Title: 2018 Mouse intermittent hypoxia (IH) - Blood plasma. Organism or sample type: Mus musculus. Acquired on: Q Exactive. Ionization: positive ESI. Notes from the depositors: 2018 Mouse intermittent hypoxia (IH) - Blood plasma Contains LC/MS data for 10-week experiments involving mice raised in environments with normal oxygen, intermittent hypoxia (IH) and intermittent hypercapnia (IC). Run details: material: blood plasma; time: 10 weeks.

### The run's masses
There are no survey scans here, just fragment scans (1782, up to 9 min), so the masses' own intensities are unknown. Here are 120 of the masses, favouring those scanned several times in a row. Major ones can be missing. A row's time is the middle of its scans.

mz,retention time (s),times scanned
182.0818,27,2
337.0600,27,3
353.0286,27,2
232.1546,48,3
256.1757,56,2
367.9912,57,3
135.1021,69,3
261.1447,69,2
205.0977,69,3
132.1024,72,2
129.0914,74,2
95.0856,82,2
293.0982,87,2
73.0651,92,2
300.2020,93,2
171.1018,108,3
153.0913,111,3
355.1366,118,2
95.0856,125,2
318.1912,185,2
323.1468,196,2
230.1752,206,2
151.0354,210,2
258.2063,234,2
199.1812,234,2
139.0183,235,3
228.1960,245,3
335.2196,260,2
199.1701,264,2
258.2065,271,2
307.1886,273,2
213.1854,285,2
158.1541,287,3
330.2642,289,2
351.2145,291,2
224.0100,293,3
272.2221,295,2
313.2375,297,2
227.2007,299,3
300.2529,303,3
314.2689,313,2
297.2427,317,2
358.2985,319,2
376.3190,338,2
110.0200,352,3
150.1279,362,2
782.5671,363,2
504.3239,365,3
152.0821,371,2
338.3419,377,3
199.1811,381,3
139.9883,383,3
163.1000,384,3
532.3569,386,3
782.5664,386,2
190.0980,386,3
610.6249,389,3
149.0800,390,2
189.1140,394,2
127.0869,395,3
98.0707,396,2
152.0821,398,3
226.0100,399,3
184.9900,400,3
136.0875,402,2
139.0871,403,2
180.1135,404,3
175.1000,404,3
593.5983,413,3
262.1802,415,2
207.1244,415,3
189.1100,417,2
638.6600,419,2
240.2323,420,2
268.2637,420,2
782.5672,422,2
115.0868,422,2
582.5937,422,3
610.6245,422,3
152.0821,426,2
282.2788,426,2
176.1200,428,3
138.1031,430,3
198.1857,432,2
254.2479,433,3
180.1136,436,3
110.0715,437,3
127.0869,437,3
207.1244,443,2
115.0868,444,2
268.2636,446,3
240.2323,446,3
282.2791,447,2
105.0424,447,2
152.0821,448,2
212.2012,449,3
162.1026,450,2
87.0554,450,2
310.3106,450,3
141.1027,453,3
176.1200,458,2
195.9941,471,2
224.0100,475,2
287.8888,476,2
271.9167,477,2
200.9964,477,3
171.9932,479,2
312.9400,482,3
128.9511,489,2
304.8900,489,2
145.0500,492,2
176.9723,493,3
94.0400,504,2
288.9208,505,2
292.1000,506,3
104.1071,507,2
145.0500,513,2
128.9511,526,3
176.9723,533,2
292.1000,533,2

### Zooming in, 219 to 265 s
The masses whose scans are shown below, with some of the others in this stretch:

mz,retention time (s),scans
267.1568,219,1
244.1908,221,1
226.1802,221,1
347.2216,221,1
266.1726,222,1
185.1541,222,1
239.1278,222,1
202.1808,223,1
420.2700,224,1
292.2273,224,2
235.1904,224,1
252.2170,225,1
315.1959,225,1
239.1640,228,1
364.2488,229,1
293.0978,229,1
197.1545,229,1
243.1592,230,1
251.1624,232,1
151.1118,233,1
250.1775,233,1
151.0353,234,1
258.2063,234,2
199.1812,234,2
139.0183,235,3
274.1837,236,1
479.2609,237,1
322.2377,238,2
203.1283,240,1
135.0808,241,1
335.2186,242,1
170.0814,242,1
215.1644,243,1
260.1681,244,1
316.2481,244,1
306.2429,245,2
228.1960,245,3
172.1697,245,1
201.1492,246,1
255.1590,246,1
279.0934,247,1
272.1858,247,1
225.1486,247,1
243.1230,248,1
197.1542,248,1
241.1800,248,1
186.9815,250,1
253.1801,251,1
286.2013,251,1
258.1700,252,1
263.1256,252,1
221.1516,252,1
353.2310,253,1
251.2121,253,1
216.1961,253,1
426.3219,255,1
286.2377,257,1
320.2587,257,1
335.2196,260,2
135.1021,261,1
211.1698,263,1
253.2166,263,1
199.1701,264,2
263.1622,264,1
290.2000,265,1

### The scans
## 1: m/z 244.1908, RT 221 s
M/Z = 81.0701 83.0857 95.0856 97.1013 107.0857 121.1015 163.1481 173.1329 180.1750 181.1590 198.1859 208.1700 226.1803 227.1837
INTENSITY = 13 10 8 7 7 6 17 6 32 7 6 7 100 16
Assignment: Likely formula C13H25NO3 ([M+H]+, ion C13H26NO3+).
Fragment ions:
  81.0701 C6H9+
  83.0857 C6H11+
  95.0856 C7H11+
  97.1013 C7H13+
  107.0857 C8H11+
  121.1015 C9H13+
  163.1481 C12H19+
  173.1329 C13H17+
  180.1750 C12H22N+ (loss of CH2O2 + H2O)
  181.1590 C12H21O+ (loss of CH5NO2)
  198.1859 C12H24NO+ (loss of CH2O2)
  208.1700 C13H22NO+ (loss of 2 H2O)
  226.1803 C13H24NO2+ (loss of H2O)
Structure candidates for C13H25NO3 [M+H]+, most likely first:
  0.21 13-amino-13-oxotridecanoic acid, NC(=O)CCCCCCCCCCCC(=O)O (in silico)
  0.79 other

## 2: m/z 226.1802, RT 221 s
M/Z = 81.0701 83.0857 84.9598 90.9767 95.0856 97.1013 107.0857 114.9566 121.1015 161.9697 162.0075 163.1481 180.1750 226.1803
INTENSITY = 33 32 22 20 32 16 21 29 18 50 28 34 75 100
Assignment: Comes out with scan 1, and the two masses fit one molecule, C13H25NO3, as [M+H]+ there and [M+H-H2O]+ here. So this ion is probably C13H24NO2+.
Fragment ions:
  81.0701 C6H9+
  83.0857 C6H11+
  95.0856 C7H11+
  97.1013 C7H13+
  107.0857 C8H11+
  121.1015 C9H13+
  163.1481 C12H19+ (loss of CH5NO2)
  180.1750 C12H22N+ (loss of CH2O2)
  226.1803 precursor
Structure candidates, most likely first:
  0.09 13-amino-13-oxotridecanoic acid, NC(=O)CCCCCCCCCCCC(=O)O as [M+H-H2O]+ (in silico)
  0.05 azacyclotetradecane-2,14-dione, O=C1CCCCCCCCCCCC(=O)N1 as [M+H]+
  0.86 other

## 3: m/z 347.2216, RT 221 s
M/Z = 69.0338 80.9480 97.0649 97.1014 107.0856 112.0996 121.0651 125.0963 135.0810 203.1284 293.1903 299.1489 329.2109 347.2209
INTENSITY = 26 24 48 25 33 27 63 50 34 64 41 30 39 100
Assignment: Ion formula C21H31O4+; adduct and structure open.
Fragment ions:
  69.0338 C4H5O+
  97.0649 C6H9O+
  97.1014 C7H13+
  107.0856 C8H11+
  121.0651 C8H9O+
  125.0963 C8H13O+
  135.0810 C9H11O+
  203.1284 C10H19O4+
  293.1903 C21H25O+ (loss of 3 H2O)
  329.2109 C21H29O3+ (loss of H2O)
  347.2209 precursor

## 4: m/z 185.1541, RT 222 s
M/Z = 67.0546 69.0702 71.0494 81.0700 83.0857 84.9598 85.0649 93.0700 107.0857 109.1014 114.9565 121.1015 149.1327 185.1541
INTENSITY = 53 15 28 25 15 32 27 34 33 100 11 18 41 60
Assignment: Likely formula C11H20O2 ([M+H]+, ion C11H21O2+).
Fragment ions:
  67.0546 C5H7+
  69.0702 C5H9+
  71.0494 C4H7O+
  81.0700 C6H9+
  83.0857 C6H11+
  85.0649 C5H9O+
  93.0700 C7H9+
  107.0857 C8H11+
  109.1014 C8H13+ (loss of C3H8O2)
  121.1015 C9H13+
  149.1327 C11H17+ (loss of 2 H2O)
  185.1541 precursor

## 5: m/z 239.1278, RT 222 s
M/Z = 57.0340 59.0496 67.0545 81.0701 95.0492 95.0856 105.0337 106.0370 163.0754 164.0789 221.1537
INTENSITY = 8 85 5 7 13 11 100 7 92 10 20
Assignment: Likely formula C13H18O4 ([M+H]+, ion C13H19O4+). Class: Benzene and substituted derivatives.
Fragment ions:
  57.0340 C3H5O+
  59.0496 C3H7O+
  67.0545 C5H7+
  81.0701 C6H9+
  95.0492 C6H7O+
  95.0856 C7H11+
  105.0337 C7H5O+
  163.0754 C10H11O2+ (loss of C3H8O2)

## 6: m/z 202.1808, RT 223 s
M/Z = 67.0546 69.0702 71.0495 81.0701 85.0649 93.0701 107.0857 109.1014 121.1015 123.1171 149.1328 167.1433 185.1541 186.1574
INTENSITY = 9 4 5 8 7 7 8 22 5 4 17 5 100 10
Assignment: Appears at about the same time as scan 4, and together they fit one molecule, C11H20O2, as [M+H]+ there and [M+NH4]+ here. That would make the ion C11H24NO2+.
Fragment ions:
  67.0546 C5H7+
  71.0495 C4H7O+
  81.0701 C6H9+
  85.0649 C5H9O+
  93.0701 C7H9+
  107.0857 C8H11+
  109.1014 C8H13+
  121.1015 C9H13+
  149.1328 C11H17+ (loss of 2 H2O + NH3)
  167.1433 C11H19O+ (loss of H2O + NH3)
  185.1541 C11H21O2+ (loss of NH3)

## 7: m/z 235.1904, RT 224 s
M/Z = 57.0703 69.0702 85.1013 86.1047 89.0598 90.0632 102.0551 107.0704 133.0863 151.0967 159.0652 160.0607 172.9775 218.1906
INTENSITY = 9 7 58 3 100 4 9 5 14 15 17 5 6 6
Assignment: Tentatively 2-[2-(2-hexoxyethoxy)ethoxy]ethanol, CCCCCCOCCOCCOCCO (C12H26O4, [M+H]+).
Fragment ions:
  57.0703 C4H9+
  69.0702 C5H9+
  85.1013 C6H13+
  89.0598 C4H9O2+
  107.0704 C4H11O3+
  133.0863 C6H13O3+
  151.0967 C6H15O4+ (loss of C6H12)
Structure candidates for C12H26O4 [M+H]+, most likely first:
  0.54 2-[2-(2-hexoxyethoxy)ethoxy]ethanol, CCCCCCOCCOCCOCCO
  0.11 2-[2-[2-(4-methylpentoxy)ethoxy]ethoxy]ethanol, CC(C)CCCOCCOCCOCCO
  0.03 CCC(C)CCOCCOCCOCCO (in silico)
  0.32 other

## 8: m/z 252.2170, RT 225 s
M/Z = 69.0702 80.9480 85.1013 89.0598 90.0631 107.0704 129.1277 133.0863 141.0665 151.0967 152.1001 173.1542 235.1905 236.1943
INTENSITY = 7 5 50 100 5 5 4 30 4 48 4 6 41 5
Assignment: Comes out with scan 7, and the two masses fit one molecule, C12H26O4, as [M+H]+ there and [M+NH4]+ here. So this ion is probably C12H30NO4+.
Fragment ions:
  69.0702 C5H9+
  85.1013 C6H13+
  89.0598 C4H9O2+
  107.0704 C4H11O3+
  133.0863 C6H13O3+
  151.0967 C6H15O4+
  173.1542 C10H21O2+
  235.1905 C12H27O4+ (loss of NH3)
Structure candidates for C12H26O4 [M+NH4]+, most likely first:
  0.43 2-[2-(2-hexoxyethoxy)ethoxy]ethanol, CCCCCCOCCOCCOCCO
  0.16 2-[2-[2-(4-methylpentoxy)ethoxy]ethoxy]ethanol, CC(C)CCCOCCOCCOCCO
  0.41 other

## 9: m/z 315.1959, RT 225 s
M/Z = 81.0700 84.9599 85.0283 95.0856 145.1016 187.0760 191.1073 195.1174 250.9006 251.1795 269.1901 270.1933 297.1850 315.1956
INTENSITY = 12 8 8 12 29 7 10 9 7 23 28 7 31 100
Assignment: Ion formula C20H27O3+; adduct and structure open.
Fragment ions:
  81.0700 C6H9+
  85.0283 C4H5O2+
  95.0856 C7H11+
  145.1016 C11H13+
  187.0760 C12H11O2+
  191.1073 C12H15O2+
  195.1174 C15H15+
  251.1795 C19H23+ (loss of CH2O2 + H2O)
  269.1901 C19H25O+ (loss of CH2O2)
  297.1850 C20H25O2+ (loss of H2O)
  315.1956 precursor

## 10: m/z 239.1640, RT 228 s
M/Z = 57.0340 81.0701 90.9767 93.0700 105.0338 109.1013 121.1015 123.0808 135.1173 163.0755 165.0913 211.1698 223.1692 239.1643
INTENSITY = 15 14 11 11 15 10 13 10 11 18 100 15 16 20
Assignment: Ion formula C14H23O3+; adduct and structure open.
Fragment ions:
  57.0340 C3H5O+
  81.0701 C6H9+
  93.0700 C7H9+
  105.0338 C7H5O+
  109.1013 C8H13+
  121.1015 C9H13+
  123.0808 C8H11O+
  135.1173 C10H15+
  165.0913 C10H13O2+ (loss of C4H10O)
  211.1698 C13H23O2+ (loss of CO)
  239.1643 precursor

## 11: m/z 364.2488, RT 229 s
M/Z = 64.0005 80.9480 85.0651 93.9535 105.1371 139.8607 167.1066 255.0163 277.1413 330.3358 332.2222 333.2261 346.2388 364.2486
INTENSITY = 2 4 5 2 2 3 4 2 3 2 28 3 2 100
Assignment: Ion formula C21H34NO4+; adduct and structure open.
Fragment ions:
  85.0651 C5H9O+
  167.1066 C10H15O2+
  332.2222 C20H30NO3+ (loss of CH4O)
  346.2388 C21H32NO3+ (loss of H2O)
  364.2486 precursor

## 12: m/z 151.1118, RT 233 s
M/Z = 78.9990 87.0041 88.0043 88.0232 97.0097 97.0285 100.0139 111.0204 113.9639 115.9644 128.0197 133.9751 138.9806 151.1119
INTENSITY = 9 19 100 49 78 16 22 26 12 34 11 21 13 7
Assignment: Best ion formula, uncertain: C10H15O+. This spectrum alone may not be enough to confirm it. Some main peaks are unassigned, so the spectrum may be mixed.

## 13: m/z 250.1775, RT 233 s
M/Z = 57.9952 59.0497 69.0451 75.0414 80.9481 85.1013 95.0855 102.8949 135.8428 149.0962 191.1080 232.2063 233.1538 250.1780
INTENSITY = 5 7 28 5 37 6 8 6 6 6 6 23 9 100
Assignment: Ion formula C13H25NNaO2+; adduct and structure open. This ion alone may not settle the call.

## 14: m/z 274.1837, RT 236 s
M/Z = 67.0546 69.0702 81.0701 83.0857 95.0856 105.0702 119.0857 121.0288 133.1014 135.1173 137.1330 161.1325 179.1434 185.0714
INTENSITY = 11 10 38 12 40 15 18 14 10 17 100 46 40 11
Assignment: Ion formula C14H28NO2S+; adduct and structure open.
Fragment ions:
  67.0546 C5H7+
  69.0702 C5H9+
  81.0701 C6H9+
  83.0857 C6H11+
  95.0856 C7H11+
  105.0702 C8H9+
  119.0857 C9H11+
  133.1014 C10H13+
  135.1173 C10H15+
  137.1330 C10H17+
  161.1325 C12H17+
  179.1434 C12H19O+

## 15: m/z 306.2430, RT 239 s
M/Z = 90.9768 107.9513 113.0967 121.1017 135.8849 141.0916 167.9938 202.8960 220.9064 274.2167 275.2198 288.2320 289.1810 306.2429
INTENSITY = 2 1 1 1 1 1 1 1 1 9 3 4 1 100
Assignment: Ion formula C19H32NO2+; adduct and structure open.
Fragment ions:
  113.0967 C7H13O+
  121.1017 C9H13+
  141.0916 C8H13O2+
  274.2167 C18H28NO+ (loss of CH4O)
  288.2320 C19H30NO+ (loss of H2O)
  306.2429 precursor

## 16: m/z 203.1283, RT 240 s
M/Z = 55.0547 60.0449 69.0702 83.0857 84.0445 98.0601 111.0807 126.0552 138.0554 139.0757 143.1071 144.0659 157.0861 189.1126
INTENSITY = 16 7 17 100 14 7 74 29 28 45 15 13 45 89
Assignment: Likely formula C10H18O4 ([M+H]+, ion C10H19O4+).
Fragment ions:
  55.0547 C4H7+
  69.0702 C5H9+
  83.0857 C6H11+
  111.0807 C7H11O+ (loss of C3H8O3)
  139.0757 C8H11O2+
  143.1071 C8H15O2+ (loss of C2H4O2)
  157.0861 C8H13O3+ (loss of C2H6O)
  189.1126 C9H17O4+ (loss of CH2)
Structure candidates for C10H18O4 [M+H]+, most likely first:
  0.07 Dimethyl suberate, COC(=O)CCCCCCC(=O)OC
  0.03 Sebacic acid, O=C(O)CCCCCCCCC(=O)O
  0.90 other

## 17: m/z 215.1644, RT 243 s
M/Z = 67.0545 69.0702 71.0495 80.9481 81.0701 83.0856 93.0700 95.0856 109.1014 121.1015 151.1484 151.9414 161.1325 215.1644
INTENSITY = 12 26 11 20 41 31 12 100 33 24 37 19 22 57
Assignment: Level 3: related to the [M+H-H2O]+ ion of Dodecanedioic acid, O=C(O)CCCCCCCCCCC(=O)O, with +H2 (+2.0157 Da). That gives C12H23O3+. The link is tentative.
Fragment ions:
  67.0545 C5H7+
  69.0702 C5H9+
  71.0495 C4H7O+
  81.0701 C6H9+
  83.0856 C6H11+
  93.0700 C7H9+
  95.0856 C7H11+
  109.1014 C8H13+
  121.1015 C9H13+
  151.1484 C11H19+ (loss of CH2O2 + H2O)
  161.1325 C12H17+ (loss of 3 H2O)
  215.1644 precursor

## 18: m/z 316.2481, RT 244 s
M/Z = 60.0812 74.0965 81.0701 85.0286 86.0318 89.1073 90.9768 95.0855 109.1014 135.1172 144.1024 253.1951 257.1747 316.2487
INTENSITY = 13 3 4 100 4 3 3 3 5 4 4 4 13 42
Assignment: [M+H]+ of CAR 10:0, C17H33NO4 (rule-based lipid annotation).
Fragment ions:
  60.0812 C3H10N+
  85.0286 C4H5O2+
  109.1014 C8H13+
  135.1172 C10H15+
  257.1747 C14H25O4+ (loss of C3H9N)
  316.2487 precursor

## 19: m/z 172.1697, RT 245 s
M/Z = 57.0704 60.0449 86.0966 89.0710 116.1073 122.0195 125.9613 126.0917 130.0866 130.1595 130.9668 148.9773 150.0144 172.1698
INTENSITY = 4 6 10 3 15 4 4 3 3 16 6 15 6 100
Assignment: Likely formula C10H21NO ([M+H]+, ion C10H22NO+).
Fragment ions:
  57.0704 C4H9+
  60.0449 C2H6NO+
  86.0966 C5H12N+ (loss of C5H10O)
  116.1073 C6H14NO+ (loss of C4H8)
  130.1595 C8H20N+ (loss of C2H2O)
  172.1698 precursor
Structure candidates for C10H21NO [M+H]+, most likely first:
  0.36 N,N-Dibutylacetamide, CCCCN(CCCC)C(C)=O
  0.64 other

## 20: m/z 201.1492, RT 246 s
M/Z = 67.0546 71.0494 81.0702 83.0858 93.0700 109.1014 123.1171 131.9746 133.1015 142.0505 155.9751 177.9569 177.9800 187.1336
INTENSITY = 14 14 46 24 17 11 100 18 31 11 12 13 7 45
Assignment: Ion formula C11H21O3+; adduct and structure open.
Fragment ions:
  67.0546 C5H7+
  71.0494 C4H7O+
  81.0702 C6H9+
  83.0858 C6H11+
  93.0700 C7H9+
  109.1014 C8H13+ (loss of C3H8O3)
  123.1171 C9H15+ (loss of C2H6O3)
  133.1015 C10H13+
  187.1336 C10H19O3+ (loss of CH2)

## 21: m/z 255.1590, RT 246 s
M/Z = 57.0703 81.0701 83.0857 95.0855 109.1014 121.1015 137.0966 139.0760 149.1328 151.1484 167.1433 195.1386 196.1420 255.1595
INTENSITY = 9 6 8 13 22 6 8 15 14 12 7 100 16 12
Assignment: Ion formula C14H23O4+; adduct and structure open.
Fragment ions:
  57.0703 C4H9+
  81.0701 C6H9+
  83.0857 C6H11+
  95.0855 C7H11+
  109.1014 C8H13+
  121.1015 C9H13+
  137.0966 C9H13O+
  139.0760 C8H11O2+
  149.1328 C11H17+
  151.1484 C11H19+
  167.1433 C11H19O+ (loss of C3H4O3)
  195.1386 C12H19O2+ (loss of C2H4O2)
  255.1595 precursor

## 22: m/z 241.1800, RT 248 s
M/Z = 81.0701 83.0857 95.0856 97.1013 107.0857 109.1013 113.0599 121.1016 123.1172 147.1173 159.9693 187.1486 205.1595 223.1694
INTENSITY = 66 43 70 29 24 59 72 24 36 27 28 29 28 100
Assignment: Likely formula C14H24O3 ([M+H]+, ion C14H25O3+).
Fragment ions:
  81.0701 C6H9+
  83.0857 C6H11+
  95.0856 C7H11+
  97.1013 C7H13+
  107.0857 C8H11+
  109.1013 C8H13+
  113.0599 C6H9O2+
  121.1016 C9H13+
  123.1172 C9H15+
  147.1173 C11H15+
  187.1486 C14H19+ (loss of 3 H2O)
  205.1595 C14H21O+ (loss of 2 H2O)
  223.1694 C14H23O2+ (loss of H2O)
Structure candidates for C14H24O3 [M+H]+, most likely first:
  0.09 CC(=O)CCCCCCCC(=O)CCC(C)=O (in silico)
  0.06 tetradecane-2,6,13-trione, CC(=O)CCCCCCC(=O)CCCC(C)=O
  0.03 tetradecane-2,5,8-trione, CCCCCCC(=O)CCC(=O)CCC(C)=O
  0.82 other

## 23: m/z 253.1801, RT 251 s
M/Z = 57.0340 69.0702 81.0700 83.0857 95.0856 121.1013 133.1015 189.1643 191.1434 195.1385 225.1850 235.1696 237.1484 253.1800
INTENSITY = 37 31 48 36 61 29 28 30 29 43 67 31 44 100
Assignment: Ion formula C15H25O3+; adduct and structure open.
Fragment ions:
  57.0340 C3H5O+
  69.0702 C5H9+
  81.0700 C6H9+
  83.0857 C6H11+
  95.0856 C7H11+
  121.1013 C9H13+
  133.1015 C10H13+
  189.1643 C14H21+ (loss of CH2O2 + H2O)
  191.1434 C13H19O+ (loss of C2H6O2)
  195.1385 C12H19O2+ (loss of C3H6O)
  225.1850 C14H25O2+ (loss of CO)
  235.1696 C15H23O2+ (loss of H2O)
  237.1484 C14H21O3+ (loss of CH4)
  253.1800 precursor

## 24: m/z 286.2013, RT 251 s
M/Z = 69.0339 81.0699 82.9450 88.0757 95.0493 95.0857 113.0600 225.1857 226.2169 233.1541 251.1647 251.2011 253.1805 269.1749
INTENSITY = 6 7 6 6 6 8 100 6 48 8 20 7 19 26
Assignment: Ion formula C15H28NO4+; adduct and structure open.
Fragment ions:
  69.0339 C4H5O+
  81.0699 C6H9+
  95.0493 C6H7O+
  95.0857 C7H11+
  113.0600 C6H9O2+
  225.1857 C14H25O2+ (loss of CH3NO2)
  233.1541 C15H21O2+ (loss of 2 H2O + NH3)
  251.1647 C15H23O3+ (loss of H2O + NH3)
  269.1749 C15H25O4+ (loss of NH3)

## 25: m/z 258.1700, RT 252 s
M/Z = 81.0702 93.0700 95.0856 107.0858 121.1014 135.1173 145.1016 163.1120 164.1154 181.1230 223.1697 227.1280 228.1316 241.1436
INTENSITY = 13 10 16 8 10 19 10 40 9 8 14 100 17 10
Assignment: Likely formula C13H20O4 ([M+NH4]+, ion C13H24NO4+).
Fragment ions:
  81.0702 C6H9+
  93.0700 C7H9+
  95.0856 C7H11+
  107.0858 C8H11+
  121.1014 C9H13+
  135.1173 C10H15+
  145.1016 C11H13+
  163.1120 C11H15O+
  181.1230 C11H17O2+ (loss of C2H7NO2)
  227.1280 C12H19O4+ (loss of CH5N)
  241.1436 C13H21O4+ (loss of NH3)

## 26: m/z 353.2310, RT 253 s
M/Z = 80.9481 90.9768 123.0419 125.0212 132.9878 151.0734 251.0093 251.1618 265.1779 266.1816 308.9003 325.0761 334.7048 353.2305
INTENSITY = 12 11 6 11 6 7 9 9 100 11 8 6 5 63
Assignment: Likely formula C18H34O5 ([M+Na]+, ion C18H34NaO5+).
Fragment ions:
  123.0419 C5H8NaO2+
  125.0212 C4H6NaO3+
  151.0734 C7H12NaO2+
  251.1618 C13H24NaO3+
  265.1779 C14H26NaO3+ (loss of C4H8O2)
  353.2305 precursor

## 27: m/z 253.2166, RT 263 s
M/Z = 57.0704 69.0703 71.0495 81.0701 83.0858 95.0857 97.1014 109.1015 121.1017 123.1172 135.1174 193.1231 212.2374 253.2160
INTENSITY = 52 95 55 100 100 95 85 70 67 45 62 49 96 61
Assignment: Ion formula C16H29O2+; adduct and structure open. Class: Fatty Acyls.
Fragment ions:
  57.0704 C4H9+
  69.0703 C5H9+
  71.0495 C4H7O+
  81.0701 C6H9+
  83.0858 C6H11+
  95.0857 C7H11+
  97.1014 C7H13+
  109.1015 C8H13+
  121.1017 C9H13+
  123.1172 C9H15+
  135.1174 C10H15+
  253.2160 precursor

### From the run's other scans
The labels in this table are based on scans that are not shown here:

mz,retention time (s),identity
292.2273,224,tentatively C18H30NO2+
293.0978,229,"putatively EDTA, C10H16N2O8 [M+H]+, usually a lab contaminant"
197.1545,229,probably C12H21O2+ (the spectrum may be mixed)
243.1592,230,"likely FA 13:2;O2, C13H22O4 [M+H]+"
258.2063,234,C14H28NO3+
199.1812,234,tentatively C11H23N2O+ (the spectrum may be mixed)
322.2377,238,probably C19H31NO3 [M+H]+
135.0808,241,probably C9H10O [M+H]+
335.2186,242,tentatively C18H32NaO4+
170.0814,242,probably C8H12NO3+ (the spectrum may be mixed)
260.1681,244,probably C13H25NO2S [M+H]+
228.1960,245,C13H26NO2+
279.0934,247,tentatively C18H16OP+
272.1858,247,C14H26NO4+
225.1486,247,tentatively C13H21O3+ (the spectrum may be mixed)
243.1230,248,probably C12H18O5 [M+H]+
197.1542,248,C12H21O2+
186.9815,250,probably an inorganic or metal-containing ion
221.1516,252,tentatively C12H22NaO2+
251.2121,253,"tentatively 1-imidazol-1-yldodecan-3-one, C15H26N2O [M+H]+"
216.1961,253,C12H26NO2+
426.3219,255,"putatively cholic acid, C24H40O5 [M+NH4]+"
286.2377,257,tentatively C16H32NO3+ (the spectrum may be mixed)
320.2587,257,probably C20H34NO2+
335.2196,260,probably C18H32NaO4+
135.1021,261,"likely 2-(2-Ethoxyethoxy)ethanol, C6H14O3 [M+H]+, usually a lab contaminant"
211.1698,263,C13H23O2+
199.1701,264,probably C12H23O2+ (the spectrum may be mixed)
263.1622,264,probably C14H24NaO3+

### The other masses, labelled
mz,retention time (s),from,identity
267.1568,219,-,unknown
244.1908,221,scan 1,probably C13H25NO3 [M+H]+
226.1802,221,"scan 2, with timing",probably [M+H-H2O]+ of the molecule that gives 244.1908 (C13H25NO3)
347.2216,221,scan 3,C21H31O4+
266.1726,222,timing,probably [M+Na]+ of the molecule that gives 244.1908 (C13H25NO3)
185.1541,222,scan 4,probably C11H20O2 [M+H]+
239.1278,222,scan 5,probably C13H18O4 [M+H]+
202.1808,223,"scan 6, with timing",probably [M+NH4]+ of the molecule that gives 185.1541 (C11H20O2)
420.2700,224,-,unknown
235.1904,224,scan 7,"tentatively 2-[2-(2-hexoxyethoxy)ethoxy]ethanol, C12H26O4 [M+H]+, usually a lab contaminant"
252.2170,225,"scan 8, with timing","probably [M+NH4]+ of the molecule that gives 235.1904 (tentatively 2-[2-(2-hexoxyethoxy)ethoxy]ethanol), usually a lab contaminant"
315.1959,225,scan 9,C20H27O3+
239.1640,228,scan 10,C14H23O3+
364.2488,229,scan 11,C21H34NO4+
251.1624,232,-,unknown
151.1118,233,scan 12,tentatively C10H15O+ (the spectrum may be mixed)
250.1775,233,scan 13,probably C13H25NNaO2+
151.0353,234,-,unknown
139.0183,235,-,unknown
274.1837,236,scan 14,C14H28NO2S+
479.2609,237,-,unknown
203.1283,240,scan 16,probably C10H18O4 [M+H]+
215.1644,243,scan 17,C12H23O3+
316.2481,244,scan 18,"CAR 10:0, C17H33NO4 [M+H]+"
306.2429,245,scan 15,C19H32NO2+
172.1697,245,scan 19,probably C10H21NO [M+H]+
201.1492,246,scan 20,C11H21O3+
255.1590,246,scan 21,C14H23O4+
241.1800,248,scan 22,probably C14H24O3 [M+H]+
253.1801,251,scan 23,C15H25O3+
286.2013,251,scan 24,C15H28NO4+
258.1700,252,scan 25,probably C13H20O4 [M+NH4]+
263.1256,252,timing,probably [M+Na]+ of the molecule that gives 258.1700 (C13H20O4)
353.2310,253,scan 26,probably C18H34O5 [M+Na]+
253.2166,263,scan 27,C16H29O2+
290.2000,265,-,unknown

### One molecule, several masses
- At 221 s, 3 masses probably come from one molecule, C13H25NO3: 244.1908 [M+H]+, 266.1726 [M+Na]+ and 226.1802 [M+H-H2O]+.
- At 222 s, 2 masses probably come from one molecule, C11H20O2: 185.1541 [M+H]+ and 202.1808 [M+NH4]+.
- At 224 s, 2 masses probably come from one molecule, tentatively 2-[2-(2-hexoxyethoxy)ethoxy]ethanol (C12H26O4), usually a lab contaminant: 235.1904 [M+H]+ and 252.2170 [M+NH4]+.
- At 252 s, 2 masses probably come from one molecule, C13H20O4: 258.1700 [M+NH4]+ and 263.1256 [M+Na]+.